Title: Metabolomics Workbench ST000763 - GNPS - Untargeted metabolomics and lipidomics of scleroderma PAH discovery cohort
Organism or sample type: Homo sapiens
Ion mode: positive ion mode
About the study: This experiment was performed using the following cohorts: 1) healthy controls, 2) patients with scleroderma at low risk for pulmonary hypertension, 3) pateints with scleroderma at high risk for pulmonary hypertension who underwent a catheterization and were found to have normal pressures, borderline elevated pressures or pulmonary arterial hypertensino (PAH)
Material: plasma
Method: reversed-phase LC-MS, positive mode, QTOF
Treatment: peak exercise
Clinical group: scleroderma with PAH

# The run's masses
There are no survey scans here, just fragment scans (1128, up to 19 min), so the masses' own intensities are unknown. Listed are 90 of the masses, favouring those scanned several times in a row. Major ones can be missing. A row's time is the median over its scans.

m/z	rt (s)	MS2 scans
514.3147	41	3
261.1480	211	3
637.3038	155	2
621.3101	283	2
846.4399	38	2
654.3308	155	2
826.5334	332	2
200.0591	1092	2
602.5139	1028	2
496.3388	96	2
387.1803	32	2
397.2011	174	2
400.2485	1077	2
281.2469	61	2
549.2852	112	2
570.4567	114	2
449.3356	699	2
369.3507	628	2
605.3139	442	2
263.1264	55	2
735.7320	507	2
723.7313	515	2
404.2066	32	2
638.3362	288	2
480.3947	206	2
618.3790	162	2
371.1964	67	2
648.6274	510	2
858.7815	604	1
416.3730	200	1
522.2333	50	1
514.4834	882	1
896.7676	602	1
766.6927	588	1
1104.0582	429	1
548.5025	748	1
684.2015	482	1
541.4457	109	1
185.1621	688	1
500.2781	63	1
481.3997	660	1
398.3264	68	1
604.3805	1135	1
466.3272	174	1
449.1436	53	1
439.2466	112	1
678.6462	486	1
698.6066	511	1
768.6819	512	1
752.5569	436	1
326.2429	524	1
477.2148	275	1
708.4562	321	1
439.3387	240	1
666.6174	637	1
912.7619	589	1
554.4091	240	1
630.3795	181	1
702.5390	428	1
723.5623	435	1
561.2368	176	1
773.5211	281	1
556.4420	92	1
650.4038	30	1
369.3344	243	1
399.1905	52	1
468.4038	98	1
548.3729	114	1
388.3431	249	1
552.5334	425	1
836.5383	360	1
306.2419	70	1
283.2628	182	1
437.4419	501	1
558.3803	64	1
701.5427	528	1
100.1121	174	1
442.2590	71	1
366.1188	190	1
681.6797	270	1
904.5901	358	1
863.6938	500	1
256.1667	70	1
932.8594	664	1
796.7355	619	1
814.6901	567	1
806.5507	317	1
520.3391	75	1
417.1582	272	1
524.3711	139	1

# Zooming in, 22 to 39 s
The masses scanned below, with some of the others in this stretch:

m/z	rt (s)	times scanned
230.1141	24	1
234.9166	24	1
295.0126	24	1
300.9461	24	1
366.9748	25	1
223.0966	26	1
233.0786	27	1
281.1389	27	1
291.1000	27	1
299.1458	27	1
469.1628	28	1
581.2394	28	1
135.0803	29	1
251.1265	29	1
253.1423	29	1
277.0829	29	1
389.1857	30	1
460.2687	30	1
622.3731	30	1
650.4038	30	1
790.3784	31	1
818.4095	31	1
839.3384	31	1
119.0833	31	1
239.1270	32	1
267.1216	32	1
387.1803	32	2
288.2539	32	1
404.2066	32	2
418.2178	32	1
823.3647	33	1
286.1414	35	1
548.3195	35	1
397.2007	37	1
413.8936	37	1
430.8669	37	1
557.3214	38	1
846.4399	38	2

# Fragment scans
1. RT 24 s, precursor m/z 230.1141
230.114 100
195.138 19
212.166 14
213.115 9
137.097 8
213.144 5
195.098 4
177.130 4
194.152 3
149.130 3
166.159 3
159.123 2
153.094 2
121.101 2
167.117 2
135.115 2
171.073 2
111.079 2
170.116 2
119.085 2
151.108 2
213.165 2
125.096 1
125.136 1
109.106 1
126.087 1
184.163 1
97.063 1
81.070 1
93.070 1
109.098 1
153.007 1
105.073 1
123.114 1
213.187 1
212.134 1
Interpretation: Low-mass fragments fit 137.097 C9H13O+, 121.101 C9H13+, 119.085 C9H11+, 93.070 C7H9+, 81.070 C6H9+. No formula scored well. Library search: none.

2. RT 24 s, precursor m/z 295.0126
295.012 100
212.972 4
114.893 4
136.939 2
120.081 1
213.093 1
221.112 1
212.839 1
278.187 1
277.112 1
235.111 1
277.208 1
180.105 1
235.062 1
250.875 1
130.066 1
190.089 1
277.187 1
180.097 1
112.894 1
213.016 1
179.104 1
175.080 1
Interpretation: Reads as inorganic or metal-containing ion. A better scan would help confirm this.

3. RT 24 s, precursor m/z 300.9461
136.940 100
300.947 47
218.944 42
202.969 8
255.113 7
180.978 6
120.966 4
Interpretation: Reads as inorganic or metal-containing ion.

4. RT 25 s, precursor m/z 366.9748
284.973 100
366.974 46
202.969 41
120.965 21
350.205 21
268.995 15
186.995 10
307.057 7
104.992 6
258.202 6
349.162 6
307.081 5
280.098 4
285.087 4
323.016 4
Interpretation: Reads as inorganic or metal-containing ion.

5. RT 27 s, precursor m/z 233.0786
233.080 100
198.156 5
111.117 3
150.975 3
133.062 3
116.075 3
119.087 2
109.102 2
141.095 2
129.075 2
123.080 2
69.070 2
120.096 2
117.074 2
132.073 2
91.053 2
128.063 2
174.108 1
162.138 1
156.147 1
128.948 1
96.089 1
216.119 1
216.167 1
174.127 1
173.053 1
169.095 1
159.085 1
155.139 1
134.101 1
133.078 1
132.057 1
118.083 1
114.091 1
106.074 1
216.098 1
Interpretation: Low-mass fragments fit 109.102 C8H13+, 91.053 C7H7+, 69.070 C5H9+. No formula scored well. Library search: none.

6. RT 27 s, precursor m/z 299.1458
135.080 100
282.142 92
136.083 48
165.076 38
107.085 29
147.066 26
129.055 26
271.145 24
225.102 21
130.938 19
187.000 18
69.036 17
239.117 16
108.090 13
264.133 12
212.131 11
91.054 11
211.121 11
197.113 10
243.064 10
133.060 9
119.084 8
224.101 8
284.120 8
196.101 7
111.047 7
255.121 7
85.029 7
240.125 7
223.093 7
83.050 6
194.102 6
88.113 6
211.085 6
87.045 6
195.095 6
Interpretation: Low-mass fragments fit 107.085 C8H11+, 91.054 C7H7+, 88.113 C5H14N+, 87.045 C4H7O2+, 85.029 C4H5O2+, 83.050 C5H7O+. No formula scored well. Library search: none.

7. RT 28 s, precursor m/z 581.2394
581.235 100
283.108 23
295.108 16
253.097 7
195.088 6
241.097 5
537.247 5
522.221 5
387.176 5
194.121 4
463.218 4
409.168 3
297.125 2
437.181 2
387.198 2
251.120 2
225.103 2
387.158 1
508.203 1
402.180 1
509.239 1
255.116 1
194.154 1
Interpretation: Ion formula probably C33H33N4O6+. A better scan would help confirm this.
Assigned peaks: 194.154 C12H20NO+; 195.088 C8H11N4O2+; 225.103 C14H13N2O+; 241.097 C14H13N2O2+; 253.097 C15H13N2O2+; 255.116 C20H15+; 283.108 C16H15N2O3+; 295.108 C17H15N2O3+; 387.176 C29H23O+; 402.180 C24H24N3O3+; 437.181 C23H25N4O5+; 537.247 C32H33N4O4+ loss of CO2; 581.235 C33H33N4O6+ (precursor)

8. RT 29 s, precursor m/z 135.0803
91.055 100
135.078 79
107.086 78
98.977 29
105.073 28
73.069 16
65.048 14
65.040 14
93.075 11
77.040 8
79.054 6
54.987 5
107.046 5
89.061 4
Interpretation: Mass differences fit CO to 107.086. Formula candidates: C9H11O+, score 0.52. Assuming C9H11O+: assigned ions: 107.086 C8H11+, 91.055 C7H7+, 79.054 C6H7+. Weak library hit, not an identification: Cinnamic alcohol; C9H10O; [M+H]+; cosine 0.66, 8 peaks.

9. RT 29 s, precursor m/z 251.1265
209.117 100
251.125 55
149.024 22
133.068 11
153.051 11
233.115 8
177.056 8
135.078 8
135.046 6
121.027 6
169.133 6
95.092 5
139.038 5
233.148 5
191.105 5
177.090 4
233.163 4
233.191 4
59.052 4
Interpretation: Formula candidates: C14H19O4+, score 0.78. Top candidate: [M+H]+ of C14H18O4. Assuming C14H19O4+: fragments: 209.117 C12H17O3+, 177.090 C11H13O2+, 149.024 C8H5O3+, 139.038 C7H7O3+. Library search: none.

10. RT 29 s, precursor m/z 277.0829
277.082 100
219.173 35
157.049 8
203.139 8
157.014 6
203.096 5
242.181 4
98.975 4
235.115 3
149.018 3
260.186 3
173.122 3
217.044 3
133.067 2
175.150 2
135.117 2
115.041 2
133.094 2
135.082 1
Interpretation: Ion formula probably C16H14NaO3+. This ion alone may not settle the call.

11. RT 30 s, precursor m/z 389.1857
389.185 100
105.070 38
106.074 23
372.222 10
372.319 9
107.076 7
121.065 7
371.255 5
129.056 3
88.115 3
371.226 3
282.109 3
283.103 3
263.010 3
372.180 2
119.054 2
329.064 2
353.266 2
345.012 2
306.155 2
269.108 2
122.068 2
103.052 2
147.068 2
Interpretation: Low-mass fragments fit 121.065 C8H9O+, 105.070 C8H9+. No formula scored well. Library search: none.

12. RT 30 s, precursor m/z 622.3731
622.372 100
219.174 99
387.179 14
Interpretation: Formula candidates: C37H52NO7+, score 0.40; C38H56NO2S2+, score 0.09. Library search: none.

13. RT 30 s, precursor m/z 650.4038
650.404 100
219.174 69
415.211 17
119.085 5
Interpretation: Low-mass fragments fit 119.085 C9H11+. Formula candidates: C39H56NO7+, score 0.29. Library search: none.

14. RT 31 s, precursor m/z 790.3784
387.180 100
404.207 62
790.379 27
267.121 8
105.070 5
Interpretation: C44H56NO12+; most likely C22H26O6 as [2M+NH4]+. No structure assigned. This ion alone may not settle the call.
Assigned peaks: 105.070 C8H9+; 267.121 C14H19O5+; 387.180 C22H27O6+; 404.207 C22H30NO6+; 790.379 C44H56NO12+ (precursor)

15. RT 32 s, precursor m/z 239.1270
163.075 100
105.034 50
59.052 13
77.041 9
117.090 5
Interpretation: Formula candidates: C13H19O4+, score 0.65. Top candidate: [M+H]+ of C13H18O4. Assuming C13H19O4+: assigned product ions: 163.075 C10H11O2+, 117.090 C6H13O2+, 105.034 C7H5O+. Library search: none.

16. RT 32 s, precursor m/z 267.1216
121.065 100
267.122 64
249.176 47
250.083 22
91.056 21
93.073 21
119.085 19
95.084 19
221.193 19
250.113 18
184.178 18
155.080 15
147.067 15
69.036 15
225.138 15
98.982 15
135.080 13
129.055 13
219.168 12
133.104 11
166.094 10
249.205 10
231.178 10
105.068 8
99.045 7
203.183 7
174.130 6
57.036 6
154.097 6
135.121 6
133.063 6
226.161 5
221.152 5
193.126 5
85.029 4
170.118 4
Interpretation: Ion formula probably C14H19O5+.

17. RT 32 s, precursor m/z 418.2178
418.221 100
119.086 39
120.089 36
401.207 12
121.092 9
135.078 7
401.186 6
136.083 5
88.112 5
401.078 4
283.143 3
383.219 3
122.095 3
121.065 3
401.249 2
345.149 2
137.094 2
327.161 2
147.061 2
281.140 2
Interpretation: Low-mass fragments fit 121.065 C8H9O+, 119.086 C9H11+, 88.112 C5H14N+. No formula scored well. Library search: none.

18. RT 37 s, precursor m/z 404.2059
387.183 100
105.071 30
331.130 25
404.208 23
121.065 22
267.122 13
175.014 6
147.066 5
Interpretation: Comes out with scan 14, and together they fit one molecule, C22H26O6, as [2M+NH4]+ there and [M+NH4]+ here. That would make the ion C22H30NO6+.

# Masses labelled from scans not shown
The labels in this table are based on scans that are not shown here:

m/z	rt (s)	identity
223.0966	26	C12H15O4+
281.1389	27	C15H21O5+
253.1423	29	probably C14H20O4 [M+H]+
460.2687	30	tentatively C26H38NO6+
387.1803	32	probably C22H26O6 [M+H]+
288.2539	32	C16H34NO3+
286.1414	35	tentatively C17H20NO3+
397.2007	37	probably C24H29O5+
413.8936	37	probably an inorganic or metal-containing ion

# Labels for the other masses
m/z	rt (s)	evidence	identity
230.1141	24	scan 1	unlabelled
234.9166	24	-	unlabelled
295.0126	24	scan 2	probably an inorganic or metal-containing ion
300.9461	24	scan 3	probably an inorganic or metal-containing ion
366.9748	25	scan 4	probably an inorganic or metal-containing ion
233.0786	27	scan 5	unlabelled
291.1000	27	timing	probably [M+K]+ of the molecule that gives 253.1423 (C14H20O4)
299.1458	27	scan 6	unlabelled
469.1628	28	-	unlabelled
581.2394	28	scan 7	tentatively C33H33N4O6+
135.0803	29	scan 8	unlabelled
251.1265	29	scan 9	unlabelled
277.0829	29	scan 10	tentatively C16H14NaO3+
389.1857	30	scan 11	unlabelled
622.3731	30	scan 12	unlabelled
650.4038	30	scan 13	unlabelled
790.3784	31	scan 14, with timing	probably [2M+NH4]+ of the molecule that gives 387.1803 (C22H26O6)
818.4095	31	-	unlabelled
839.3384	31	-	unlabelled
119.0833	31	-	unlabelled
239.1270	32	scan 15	unlabelled
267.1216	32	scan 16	tentatively C14H19O5+
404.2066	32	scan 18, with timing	probably [M+NH4]+ of the molecule that gives 387.1803 (C22H26O6)
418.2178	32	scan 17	unlabelled
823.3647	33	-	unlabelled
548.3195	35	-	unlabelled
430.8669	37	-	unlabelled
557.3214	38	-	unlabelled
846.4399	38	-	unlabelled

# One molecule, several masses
- At 29 s, 2 masses probably come from one molecule, C14H20O4: 253.1423 [M+H]+ and 291.1000 [M+K]+.
- At 32 s, 3 masses probably come from one molecule, C22H26O6: 387.1803 [M+H]+, 404.2066 [M+NH4]+ and 790.3784 [2M+NH4]+.